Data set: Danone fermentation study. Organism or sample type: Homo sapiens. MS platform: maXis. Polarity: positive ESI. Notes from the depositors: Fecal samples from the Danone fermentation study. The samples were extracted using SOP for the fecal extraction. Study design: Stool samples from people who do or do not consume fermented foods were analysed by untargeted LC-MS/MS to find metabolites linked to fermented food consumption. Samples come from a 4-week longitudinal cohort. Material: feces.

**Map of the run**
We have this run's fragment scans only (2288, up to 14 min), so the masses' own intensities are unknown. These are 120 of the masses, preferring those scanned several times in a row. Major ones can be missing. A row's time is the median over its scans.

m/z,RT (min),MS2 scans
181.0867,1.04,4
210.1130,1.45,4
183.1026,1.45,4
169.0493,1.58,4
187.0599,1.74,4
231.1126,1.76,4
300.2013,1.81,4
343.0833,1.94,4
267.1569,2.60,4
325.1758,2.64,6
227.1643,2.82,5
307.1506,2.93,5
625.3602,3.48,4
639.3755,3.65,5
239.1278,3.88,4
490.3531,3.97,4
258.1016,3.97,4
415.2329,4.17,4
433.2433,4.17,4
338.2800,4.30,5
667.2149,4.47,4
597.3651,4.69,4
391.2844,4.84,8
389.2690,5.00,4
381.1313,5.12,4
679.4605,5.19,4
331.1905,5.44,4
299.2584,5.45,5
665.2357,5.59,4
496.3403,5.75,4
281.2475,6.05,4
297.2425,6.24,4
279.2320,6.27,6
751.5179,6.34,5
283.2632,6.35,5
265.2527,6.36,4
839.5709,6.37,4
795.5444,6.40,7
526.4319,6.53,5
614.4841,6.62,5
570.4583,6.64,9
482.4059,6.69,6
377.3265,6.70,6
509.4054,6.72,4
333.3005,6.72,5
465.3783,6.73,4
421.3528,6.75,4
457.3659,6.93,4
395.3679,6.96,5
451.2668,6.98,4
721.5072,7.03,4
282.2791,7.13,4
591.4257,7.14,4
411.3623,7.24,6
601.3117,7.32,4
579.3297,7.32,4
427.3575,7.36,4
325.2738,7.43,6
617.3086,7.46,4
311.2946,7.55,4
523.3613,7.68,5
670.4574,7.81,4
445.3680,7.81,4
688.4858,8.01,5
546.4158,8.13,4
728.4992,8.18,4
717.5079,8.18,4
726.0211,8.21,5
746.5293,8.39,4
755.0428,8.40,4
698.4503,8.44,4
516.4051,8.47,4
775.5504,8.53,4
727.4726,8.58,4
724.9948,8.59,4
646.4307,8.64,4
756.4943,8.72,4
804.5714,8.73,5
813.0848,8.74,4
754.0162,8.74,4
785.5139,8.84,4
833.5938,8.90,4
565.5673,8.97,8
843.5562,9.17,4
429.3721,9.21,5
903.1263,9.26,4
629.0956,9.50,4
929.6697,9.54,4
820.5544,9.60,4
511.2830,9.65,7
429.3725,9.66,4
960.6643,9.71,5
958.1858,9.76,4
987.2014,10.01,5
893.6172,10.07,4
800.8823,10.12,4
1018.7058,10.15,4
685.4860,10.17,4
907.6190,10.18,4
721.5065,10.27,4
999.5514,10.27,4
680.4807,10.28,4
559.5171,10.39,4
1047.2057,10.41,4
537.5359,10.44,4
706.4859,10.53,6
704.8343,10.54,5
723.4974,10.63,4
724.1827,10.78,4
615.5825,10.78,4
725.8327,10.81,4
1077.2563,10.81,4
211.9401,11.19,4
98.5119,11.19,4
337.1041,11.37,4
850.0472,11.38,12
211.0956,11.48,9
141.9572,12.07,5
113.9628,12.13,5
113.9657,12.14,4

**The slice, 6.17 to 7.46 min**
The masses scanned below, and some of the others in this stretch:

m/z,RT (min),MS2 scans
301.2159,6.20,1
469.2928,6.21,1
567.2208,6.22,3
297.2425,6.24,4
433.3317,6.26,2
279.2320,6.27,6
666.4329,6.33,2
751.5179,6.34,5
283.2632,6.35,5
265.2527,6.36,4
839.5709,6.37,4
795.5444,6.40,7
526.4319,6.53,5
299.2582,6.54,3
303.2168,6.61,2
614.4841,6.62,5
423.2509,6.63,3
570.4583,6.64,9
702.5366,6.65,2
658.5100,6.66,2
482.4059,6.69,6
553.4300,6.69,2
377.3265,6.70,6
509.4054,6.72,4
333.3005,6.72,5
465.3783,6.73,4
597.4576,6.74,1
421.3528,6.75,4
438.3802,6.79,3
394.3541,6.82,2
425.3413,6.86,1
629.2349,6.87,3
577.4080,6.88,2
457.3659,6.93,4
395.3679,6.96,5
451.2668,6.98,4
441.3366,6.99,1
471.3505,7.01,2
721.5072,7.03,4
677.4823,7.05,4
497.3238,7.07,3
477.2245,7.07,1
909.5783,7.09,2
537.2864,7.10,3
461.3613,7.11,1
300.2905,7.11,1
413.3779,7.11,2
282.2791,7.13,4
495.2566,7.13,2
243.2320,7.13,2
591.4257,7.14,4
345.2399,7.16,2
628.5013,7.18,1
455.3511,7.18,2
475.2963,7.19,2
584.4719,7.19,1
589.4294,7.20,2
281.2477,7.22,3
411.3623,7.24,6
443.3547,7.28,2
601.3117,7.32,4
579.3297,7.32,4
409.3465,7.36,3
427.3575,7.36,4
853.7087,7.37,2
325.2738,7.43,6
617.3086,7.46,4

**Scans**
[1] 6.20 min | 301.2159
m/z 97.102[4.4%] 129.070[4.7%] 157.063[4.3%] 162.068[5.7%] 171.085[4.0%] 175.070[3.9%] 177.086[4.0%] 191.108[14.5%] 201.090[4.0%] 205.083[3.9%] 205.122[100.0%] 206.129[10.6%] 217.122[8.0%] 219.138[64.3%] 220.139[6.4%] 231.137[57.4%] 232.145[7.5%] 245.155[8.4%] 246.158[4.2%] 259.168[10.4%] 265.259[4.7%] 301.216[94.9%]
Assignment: Composition C20H29O2+; not identified further. Confidence 1.00.
Possible structures for C20H28O2 [M+H]+ (probability):
C=C(C)c1cc2c(c(OC)c1O)C1(C)CCCC(C)(C)C1C2 9%
COc1c(C(C)C)cc2c(c1O)C1=C(CC2)C(C)(C)CCC1 (in silico) 3%
not listed 88%
Assigned peaks:
97.102 C7H13+
129.070 C10H9+
201.090 C13H13O2+
205.122 C13H17O2+
206.129 C13H18O2+•
217.122 C14H17O2+
219.138 C14H19O2+
231.137 C15H19O2+
259.168 C17H23O2+
301.216 C20H29O2+ (precursor)

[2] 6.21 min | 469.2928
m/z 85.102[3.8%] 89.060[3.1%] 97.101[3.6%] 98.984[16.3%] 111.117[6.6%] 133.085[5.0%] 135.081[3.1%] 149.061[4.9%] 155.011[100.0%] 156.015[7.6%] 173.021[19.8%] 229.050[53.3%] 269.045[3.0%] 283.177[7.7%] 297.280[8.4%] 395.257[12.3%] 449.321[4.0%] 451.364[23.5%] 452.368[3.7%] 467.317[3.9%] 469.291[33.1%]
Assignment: [M+H]+ of LPG O-16:1, C22H45O8P. Confidence 0.90.
Assigned peaks:
98.984 H4O4P+
111.117 C8H15+
133.085 C6H13O3+
155.011 C3H8O5P+
173.021 C3H10O6P+
469.291 C22H46O8P+ (precursor)

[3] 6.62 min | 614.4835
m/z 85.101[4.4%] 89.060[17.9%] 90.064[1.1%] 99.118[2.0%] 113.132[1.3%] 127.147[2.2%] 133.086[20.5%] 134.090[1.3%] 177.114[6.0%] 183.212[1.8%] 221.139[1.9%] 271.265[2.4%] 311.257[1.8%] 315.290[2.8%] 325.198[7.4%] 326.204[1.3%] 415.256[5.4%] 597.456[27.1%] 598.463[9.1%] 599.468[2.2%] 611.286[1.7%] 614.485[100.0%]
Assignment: Composition C31H68NO10+; not identified further. Confidence 0.98. Likely class: Organooxygen compounds.
Assigned peaks:
85.101 C6H13+
89.060 C4H9O2+
113.132 C8H17+
127.147 C9H19+
133.086 C6H13O3+
177.114 C11H15NO+•
221.139 C10H21O5+
311.257 C19H35O3+
315.290 C22H37N+•
597.456 C31H65O10+
614.485 C31H68NO10+ (precursor)

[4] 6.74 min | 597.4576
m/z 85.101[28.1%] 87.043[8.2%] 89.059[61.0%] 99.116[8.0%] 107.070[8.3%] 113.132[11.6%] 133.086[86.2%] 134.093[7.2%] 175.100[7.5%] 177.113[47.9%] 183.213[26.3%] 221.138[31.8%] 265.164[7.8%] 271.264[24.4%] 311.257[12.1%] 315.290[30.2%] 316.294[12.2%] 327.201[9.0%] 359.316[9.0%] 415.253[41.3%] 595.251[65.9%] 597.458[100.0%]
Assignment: Likely formula C31H64O10 ([M+H]+, ion C31H65O10+). Confidence 0.95. Likely class: Organooxygen compounds.
Possible structures for C31H64O10 [M+H]+ (probability):
CCCCCCCCCCCCCOCCOCCOCCOCCOCCOCCOCCOCCOCCO 26%
CC(C)CCCCCCCCCCOCCOCCOCCOCCOCCOCCOCCOCCOCCO 4%
CCCCCCCCCCC(C)COCCOCCOCCOCCOCCOCCOCCOCCOCCO 3%
not listed 67%
Assigned peaks:
85.101 C6H13+
87.043 C4H7O2+
89.059 C4H9O2+
99.116 C7H15+
107.070 C4H11O3+
113.132 C8H17+
133.086 C6H13O3+
221.138 C10H21O5+
265.164 C12H25O6+
311.257 C19H35O3+
315.290 C19H39O3+
327.201 C14H31O8+
415.253 C18H39O10+
597.458 C31H65O10+ (precursor)

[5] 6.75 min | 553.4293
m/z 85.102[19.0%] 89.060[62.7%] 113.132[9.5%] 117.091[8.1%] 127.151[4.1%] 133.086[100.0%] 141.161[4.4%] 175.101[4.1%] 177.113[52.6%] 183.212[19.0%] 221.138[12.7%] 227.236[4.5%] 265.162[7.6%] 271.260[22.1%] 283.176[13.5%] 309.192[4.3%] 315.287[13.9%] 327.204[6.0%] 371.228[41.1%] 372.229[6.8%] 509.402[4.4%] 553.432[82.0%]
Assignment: Likely formula C29H60O9 ([M+H]+, ion C29H61O9+). Confidence 0.96. Likely class: Organooxygen compounds.
Possible structures for C29H60O9 [M+H]+ (probability):
CCCCCCCCCCCCCOCCOCCOCCOCCOCCOCCOCCOCCO 36%
CC(C)CCCCCCCCCCOCCOCCOCCOCCOCCOCCOCCOCCO 5%
not listed 59%
Assigned peaks:
85.102 C6H13+
89.060 C4H9O2+
113.132 C8H17+
117.091 C6H13O2+
133.086 C6H13O3+
177.113 C8H17O4+
221.138 C10H21O5+
227.236 C15H31O+
509.402 C27H57O8+
553.432 C29H61O9+ (precursor)

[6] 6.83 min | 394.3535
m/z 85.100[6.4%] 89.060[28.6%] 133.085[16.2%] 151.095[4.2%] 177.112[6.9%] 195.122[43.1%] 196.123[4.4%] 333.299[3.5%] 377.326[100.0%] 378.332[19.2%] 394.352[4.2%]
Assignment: Likely formula C21H44O5 ([M+NH4]+, ion C21H48NO5+). Confidence 0.91. Likely class: Organooxygen compounds.
Possible structures for C21H44O5 [M+NH4]+ (probability):
2-[2-[2-(2-tridecoxyethoxy)ethoxy]ethoxy]ethanol, CCCCCCCCCCCCCOCCOCCOCCOCCO 25%
2-[2-[2-[2-(11-methyldodecoxy)ethoxy]ethoxy]ethoxy]ethanol, CC(C)CCCCCCCCCCOCCOCCOCCOCCO 3%
not listed 72%
Assigned peaks:
151.095 C6H15O4+
195.122 C8H19O5+
377.326 C21H45O5+
394.352 C21H48NO5+ (precursor)

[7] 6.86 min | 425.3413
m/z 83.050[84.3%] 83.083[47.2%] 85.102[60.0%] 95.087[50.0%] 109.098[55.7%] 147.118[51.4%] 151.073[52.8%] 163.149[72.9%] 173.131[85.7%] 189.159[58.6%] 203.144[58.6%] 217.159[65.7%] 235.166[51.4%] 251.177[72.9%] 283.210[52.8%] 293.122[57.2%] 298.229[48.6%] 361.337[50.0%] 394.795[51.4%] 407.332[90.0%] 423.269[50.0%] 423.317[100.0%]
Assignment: Best ion formula, uncertain: C29H45O2+. Some main peaks are unassigned, so the spectrum may be mixed.

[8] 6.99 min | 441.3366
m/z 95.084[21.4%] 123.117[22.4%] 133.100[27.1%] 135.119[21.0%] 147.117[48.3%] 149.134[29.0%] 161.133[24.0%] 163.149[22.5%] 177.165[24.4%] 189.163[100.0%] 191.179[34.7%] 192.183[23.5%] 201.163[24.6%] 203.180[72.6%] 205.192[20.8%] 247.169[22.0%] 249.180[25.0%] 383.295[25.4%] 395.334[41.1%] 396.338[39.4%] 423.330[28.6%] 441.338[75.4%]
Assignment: Composition C29H45O3+; not identified further. Confidence 1.00.
Assigned peaks:
123.117 C9H15+
133.100 C10H13+
147.117 C11H15+
161.133 C12H17+
189.163 C14H21+
191.179 C14H23+
201.163 C15H21+
203.180 C15H23+
247.169 C16H23O2+
383.295 C26H39O2+
396.338 C28H44O+•
441.338 C29H45O3+ (precursor)

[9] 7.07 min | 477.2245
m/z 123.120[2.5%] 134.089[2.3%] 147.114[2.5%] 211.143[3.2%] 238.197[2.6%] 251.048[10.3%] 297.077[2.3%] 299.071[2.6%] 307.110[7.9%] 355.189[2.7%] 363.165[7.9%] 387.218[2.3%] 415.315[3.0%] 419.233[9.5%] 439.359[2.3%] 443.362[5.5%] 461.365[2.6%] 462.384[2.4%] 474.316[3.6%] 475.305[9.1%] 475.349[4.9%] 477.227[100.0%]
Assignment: Unassigned.

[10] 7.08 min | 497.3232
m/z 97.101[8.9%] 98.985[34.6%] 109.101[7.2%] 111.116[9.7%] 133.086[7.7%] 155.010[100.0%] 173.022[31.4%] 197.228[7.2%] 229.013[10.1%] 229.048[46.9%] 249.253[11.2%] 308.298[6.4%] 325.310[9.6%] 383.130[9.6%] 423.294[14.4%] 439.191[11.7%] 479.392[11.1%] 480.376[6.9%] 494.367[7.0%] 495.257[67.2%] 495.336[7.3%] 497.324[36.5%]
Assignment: Likely formula C24H49O8P ([M+H]+, ion C24H50O8P+).

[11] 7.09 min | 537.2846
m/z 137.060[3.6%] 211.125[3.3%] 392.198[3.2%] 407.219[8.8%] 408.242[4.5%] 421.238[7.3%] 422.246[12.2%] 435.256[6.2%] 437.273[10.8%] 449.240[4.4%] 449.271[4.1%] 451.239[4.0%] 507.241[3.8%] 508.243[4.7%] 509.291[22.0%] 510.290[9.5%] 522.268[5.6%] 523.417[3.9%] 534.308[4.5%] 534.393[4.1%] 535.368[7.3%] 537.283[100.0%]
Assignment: Best ion formula, uncertain: C33H37N4O3+. This scan alone may not settle the call.

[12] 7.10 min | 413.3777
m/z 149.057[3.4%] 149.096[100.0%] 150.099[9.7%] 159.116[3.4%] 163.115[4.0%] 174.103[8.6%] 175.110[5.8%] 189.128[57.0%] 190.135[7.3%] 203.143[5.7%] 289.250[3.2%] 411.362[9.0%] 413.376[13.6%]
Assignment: Composition C29H49O+; not identified further. This scan alone may not settle the call. Confidence 0.93.
Assigned peaks:
149.096 C10H13O+
203.143 C14H19O+
413.376 C29H49O+ (precursor)

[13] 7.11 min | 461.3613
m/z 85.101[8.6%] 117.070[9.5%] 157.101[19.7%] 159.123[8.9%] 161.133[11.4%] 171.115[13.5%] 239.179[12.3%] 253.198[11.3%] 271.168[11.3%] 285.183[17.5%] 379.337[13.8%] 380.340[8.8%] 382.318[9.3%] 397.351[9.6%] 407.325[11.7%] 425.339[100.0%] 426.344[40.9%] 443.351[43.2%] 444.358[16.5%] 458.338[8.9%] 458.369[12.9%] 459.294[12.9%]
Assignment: Best ion formula, uncertain: C29H49O4+. Confidence 0.80.
Assigned peaks:
85.101 C6H13+
117.070 C9H9+
157.101 C12H13+
239.179 C18H23+
425.339 C29H45O2+
443.351 C29H47O3+
444.358 C29H48O3+•

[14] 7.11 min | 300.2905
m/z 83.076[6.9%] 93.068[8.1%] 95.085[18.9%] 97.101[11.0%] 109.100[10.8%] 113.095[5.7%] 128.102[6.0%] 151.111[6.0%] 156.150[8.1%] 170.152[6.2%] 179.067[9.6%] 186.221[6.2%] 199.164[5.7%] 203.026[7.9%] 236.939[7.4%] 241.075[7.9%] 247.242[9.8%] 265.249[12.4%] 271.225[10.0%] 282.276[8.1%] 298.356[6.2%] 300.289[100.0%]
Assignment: Best ion formula, uncertain: C18H38NO2+.

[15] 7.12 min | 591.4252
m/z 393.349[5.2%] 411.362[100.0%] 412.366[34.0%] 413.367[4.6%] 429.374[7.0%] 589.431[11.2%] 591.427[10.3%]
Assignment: Likely formula C35H58O7 ([M+H]+, ion C35H59O7+). Confidence 0.95.
Possible structures for C35H58O7 [M+H]+ (probability):
CCC(CCC(C)C1CCC2C3C(=O)C=C4CC(OC5OC(CO)C(O)C(O)C5O)CCC4(C)C3CCC12C)C(C)C 47%
not listed 53%
Assigned peaks:
411.362 C29H47O+
591.427 C35H59O7+ (precursor)

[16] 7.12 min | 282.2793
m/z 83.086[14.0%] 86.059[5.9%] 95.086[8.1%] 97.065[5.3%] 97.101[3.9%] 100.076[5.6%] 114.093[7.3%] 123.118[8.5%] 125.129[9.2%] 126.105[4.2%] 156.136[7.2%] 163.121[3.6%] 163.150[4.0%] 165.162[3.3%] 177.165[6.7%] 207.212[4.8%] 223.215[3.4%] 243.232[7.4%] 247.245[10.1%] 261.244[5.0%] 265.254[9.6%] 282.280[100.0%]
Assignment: Fragments with one fitting formula: 100.076 C5H10NO+, 97.101 C7H13+, 97.065 C6H9O+, 95.086 C7H11+.

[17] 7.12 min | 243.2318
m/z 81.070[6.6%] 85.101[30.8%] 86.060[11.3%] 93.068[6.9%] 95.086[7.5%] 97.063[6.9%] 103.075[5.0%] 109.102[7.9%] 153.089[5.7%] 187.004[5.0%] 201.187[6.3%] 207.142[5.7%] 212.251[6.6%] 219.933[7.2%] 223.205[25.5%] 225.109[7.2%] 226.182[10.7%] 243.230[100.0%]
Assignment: Likely formula C15H30O2 ([M+H]+, ion C15H31O2+).

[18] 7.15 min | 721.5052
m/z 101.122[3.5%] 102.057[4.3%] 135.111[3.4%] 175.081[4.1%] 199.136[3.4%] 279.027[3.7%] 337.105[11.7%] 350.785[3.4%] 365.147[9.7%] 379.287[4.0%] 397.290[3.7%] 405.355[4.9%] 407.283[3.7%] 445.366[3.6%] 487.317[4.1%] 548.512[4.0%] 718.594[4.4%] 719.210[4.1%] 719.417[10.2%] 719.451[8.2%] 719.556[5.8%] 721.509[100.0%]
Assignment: Best ion formula, uncertain: C36H74NaO12+. This ion alone may not settle the call.

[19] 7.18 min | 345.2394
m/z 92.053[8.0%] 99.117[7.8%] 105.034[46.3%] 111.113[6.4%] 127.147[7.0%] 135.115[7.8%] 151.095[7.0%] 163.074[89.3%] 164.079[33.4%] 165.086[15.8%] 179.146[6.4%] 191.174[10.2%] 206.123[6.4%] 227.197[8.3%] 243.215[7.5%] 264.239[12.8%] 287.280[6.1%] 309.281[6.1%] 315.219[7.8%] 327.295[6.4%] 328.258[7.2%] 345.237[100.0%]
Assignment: Best ion formula, uncertain: C20H34NaO3+. This scan alone may not settle the call. Confidence 0.84.
Assigned peaks:
99.117 C7H15+
105.034 C7H5O+
163.074 C10H11O2+
345.237 C20H34NaO3+ (precursor)

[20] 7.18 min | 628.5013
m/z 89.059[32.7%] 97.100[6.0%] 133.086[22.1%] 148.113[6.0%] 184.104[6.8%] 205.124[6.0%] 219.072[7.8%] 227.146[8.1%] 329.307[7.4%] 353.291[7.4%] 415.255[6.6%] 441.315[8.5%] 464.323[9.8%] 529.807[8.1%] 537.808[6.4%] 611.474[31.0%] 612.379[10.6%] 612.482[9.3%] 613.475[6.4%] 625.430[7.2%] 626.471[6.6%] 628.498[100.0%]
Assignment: Best ion formula, uncertain: C32H70NO10+. This scan alone may not settle the call.

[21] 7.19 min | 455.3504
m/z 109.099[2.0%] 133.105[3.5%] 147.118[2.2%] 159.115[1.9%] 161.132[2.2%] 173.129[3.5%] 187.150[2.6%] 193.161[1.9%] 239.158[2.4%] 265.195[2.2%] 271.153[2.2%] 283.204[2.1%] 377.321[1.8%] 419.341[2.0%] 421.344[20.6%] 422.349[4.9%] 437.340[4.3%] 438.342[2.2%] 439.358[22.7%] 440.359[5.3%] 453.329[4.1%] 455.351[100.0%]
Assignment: Composition C30H47O3+; not identified further. This scan alone may not settle the call.

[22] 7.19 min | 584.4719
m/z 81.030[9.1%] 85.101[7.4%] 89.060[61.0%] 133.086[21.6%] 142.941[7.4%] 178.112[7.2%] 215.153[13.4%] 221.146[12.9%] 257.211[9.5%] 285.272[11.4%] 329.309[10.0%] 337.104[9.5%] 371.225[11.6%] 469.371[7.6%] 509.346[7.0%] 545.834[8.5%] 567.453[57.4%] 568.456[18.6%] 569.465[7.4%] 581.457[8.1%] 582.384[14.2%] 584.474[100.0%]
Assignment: Best ion formula, uncertain: C30H66NO9+. This scan alone may not settle the call.

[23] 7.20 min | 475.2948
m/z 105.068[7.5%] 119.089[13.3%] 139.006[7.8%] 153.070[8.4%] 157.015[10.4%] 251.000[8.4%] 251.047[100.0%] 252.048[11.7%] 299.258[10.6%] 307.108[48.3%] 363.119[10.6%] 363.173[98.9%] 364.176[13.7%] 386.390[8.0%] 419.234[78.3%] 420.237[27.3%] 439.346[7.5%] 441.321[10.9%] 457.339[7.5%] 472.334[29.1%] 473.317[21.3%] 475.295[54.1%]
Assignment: Best ion formula, uncertain: C28H44O4P+. This scan alone may not settle the call.

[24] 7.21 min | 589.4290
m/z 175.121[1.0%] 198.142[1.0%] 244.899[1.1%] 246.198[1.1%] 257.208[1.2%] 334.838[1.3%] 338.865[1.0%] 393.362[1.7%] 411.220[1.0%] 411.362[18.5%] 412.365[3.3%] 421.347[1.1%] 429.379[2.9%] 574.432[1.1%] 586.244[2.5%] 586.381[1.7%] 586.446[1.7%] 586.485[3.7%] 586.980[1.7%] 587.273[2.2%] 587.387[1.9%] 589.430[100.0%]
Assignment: Best ion formula, uncertain: C30H62NaO9+. This ion alone may not settle the call.

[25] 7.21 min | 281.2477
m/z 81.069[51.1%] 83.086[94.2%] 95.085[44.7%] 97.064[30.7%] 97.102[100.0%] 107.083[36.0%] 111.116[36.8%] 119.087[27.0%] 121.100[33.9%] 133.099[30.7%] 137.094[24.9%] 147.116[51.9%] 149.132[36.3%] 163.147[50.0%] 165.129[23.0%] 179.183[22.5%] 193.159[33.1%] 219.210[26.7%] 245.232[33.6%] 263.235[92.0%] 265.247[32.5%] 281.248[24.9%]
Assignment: Likely formula C18H32O2 ([M+H]+, ion C18H33O2+). Confidence 0.80. Likely class: Fatty Acyls.
Assigned peaks:
81.069 C6H9+
83.086 C6H11+
95.085 C7H11+
97.064 C6H9O+
97.102 C7H13+
111.116 C8H15+
121.100 C9H13+
147.116 C11H15+
149.132 C11H17+
163.147 C12H19+
193.159 C13H21O+
219.210 C16H27+
281.248 C18H33O2+ (precursor)

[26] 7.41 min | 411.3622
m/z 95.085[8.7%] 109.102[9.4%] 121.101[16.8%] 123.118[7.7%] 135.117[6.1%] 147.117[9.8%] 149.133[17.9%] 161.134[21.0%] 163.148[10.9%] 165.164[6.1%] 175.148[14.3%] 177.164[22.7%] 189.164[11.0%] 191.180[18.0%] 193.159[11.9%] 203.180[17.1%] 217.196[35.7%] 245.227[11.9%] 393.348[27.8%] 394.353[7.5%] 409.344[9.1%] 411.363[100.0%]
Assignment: Likely formula C29H46O ([M+H]+, ion C29H47O+). Confidence 0.85. Likely class: Prenol lipids.
Possible structures for C29H46O [M+H]+ (probability):
CC1(C)CCC2CCC3(C)C(=CCC4C5(C)CCC(=O)C(C)(C)C5CCC43C)C2C1 29%
CC1CCC2(C)CCC3(C)C(=CCC4C5(C)CCC(=O)C(C)C5CCC43C)C2C1C 3%
not listed 68%
Assigned peaks:
95.085 C7H11+
109.102 C8H13+
121.101 C9H13+
135.117 C10H15+
147.117 C11H15+
149.133 C11H17+
163.148 C12H19+
165.164 C12H21+
175.148 C13H19+
177.164 C13H21+
191.180 C14H23+
203.180 C15H23+
411.363 C29H47O+ (precursor)

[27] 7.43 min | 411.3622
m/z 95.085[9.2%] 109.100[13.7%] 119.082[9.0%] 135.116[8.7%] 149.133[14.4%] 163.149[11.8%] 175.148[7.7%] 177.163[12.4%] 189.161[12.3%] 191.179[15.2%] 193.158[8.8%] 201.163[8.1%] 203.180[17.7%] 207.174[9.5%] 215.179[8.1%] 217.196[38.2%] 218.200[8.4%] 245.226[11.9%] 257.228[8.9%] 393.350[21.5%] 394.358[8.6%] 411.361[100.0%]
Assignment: Likely formula C29H46O ([M+H]+, ion C29H47O+). Confidence 0.84. Likely class: Prenol lipids.
Possible structures for C29H46O [M+H]+ (probability):
CC1(C)CCC2CCC3(C)C(=CCC4C5(C)CCC(=O)C(C)(C)C5CCC43C)C2C1 29%
CC1CCC2(C)CCC3(C)C(=CCC4C5(C)CCC(=O)C(C)C5CCC43C)C2C1C 3%
not listed 68%
Assigned peaks:
95.085 C7H11+
109.100 C8H13+
135.116 C10H15+
175.148 C13H19+
177.163 C13H21+
191.179 C14H23+
193.158 C13H21O+
201.163 C15H21+
203.180 C15H23+
207.174 C14H23O+
215.179 C16H23+
245.226 C18H29+
393.350 C29H45+
394.358 C29H46+•
411.361 C29H47O+ (precursor)

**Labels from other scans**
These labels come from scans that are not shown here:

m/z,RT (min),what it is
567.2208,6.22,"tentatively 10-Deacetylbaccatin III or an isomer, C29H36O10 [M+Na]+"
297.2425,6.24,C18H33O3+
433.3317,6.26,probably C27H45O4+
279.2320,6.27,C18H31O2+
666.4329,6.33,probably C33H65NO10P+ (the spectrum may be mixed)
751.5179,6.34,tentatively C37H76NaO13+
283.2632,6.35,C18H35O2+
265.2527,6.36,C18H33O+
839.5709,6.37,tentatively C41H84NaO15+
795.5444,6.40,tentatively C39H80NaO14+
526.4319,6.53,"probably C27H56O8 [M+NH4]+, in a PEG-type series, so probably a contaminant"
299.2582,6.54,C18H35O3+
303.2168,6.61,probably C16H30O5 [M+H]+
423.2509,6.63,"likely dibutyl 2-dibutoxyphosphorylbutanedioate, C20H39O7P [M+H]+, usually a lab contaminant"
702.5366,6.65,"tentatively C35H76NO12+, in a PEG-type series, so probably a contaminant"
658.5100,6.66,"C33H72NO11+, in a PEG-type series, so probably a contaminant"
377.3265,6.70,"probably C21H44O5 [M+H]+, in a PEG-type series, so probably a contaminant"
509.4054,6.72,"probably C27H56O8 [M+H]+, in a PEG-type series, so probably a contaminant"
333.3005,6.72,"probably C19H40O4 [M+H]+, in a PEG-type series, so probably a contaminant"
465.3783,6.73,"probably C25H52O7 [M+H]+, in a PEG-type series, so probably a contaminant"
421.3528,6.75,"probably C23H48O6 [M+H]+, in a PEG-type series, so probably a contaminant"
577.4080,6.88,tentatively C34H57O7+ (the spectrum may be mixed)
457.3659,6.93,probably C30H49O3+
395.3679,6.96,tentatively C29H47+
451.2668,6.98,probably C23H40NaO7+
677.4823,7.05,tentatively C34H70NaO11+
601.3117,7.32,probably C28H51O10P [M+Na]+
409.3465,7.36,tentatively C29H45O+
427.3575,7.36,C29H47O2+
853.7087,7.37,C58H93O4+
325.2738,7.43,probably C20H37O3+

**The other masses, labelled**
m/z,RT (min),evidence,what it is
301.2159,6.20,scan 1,C20H29O2+
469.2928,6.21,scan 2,"LPG O-16:1, C22H45O8P [M+H]+"
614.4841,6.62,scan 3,"C31H68NO10+, in a PEG-type series, so probably a contaminant"
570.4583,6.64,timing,"probably [M+NH4]+ of the molecule that gives 553.4300 (C29H60O9), in a PEG-type series, so probably a contaminant"
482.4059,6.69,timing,"probably [M+NH4]+ of the molecule that gives 465.3783 (C25H52O7), in a PEG-type series, so probably a contaminant"
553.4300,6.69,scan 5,"probably C29H60O9 [M+H]+, in a PEG-type series, so probably a contaminant"
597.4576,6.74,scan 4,"probably C31H64O10 [M+H]+, in a PEG-type series, so probably a contaminant"
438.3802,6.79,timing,"probably [M+NH4]+ of the molecule that gives 421.3528 (C23H48O6), in a PEG-type series, so probably a contaminant"
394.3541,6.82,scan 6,"probably C21H44O5 [M+NH4]+, in a PEG-type series, so probably a contaminant"
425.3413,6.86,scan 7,tentatively C29H45O2+ (the spectrum may be mixed)
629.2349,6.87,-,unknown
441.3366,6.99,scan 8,C29H45O3+
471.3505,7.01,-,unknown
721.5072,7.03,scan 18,tentatively C36H74NaO12+
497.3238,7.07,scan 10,probably C24H49O8P [M+H]+
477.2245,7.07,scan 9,unknown
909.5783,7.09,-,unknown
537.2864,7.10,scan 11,tentatively C33H37N4O3+
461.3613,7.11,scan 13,tentatively C29H49O4+
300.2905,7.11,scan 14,tentatively C18H38NO2+
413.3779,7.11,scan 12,probably C29H49O+
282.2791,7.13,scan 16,unknown
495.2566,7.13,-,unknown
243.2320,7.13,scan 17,probably C15H30O2 [M+H]+
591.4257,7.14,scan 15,probably C35H58O7 [M+H]+
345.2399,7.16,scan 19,tentatively C20H34NaO3+
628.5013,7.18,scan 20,tentatively C32H70NO10+
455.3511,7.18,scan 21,probably C30H47O3+
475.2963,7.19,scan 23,tentatively C28H44O4P+
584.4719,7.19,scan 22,tentatively C30H66NO9+
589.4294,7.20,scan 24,tentatively C30H62NaO9+
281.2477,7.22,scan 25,probably C18H32O2 [M+H]+
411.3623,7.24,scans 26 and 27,probably C29H46O [M+H]+
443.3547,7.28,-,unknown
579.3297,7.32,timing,probably [M+H]+ of the molecule that gives 601.3117 (C28H51O10P)
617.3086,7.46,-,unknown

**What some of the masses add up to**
- At 6.69 min, 2 masses probably come from one molecule, C29H60O9, in a PEG-type series, so probably a contaminant: 553.4300 [M+H]+ and 570.4583 [M+NH4]+.
- At 6.73 min, 2 masses probably come from one molecule, C25H52O7, in a PEG-type series, so probably a contaminant: 465.3783 [M+H]+ and 482.4059 [M+NH4]+.
- At 6.75 min, 2 masses probably come from one molecule, C23H48O6, in a PEG-type series, so probably a contaminant: 421.3528 [M+H]+ and 438.3802 [M+NH4]+.
- At 7.32 min, 2 masses probably come from one molecule, C28H51O10P: 601.3117 [M+Na]+ and 579.3297 [M+H]+.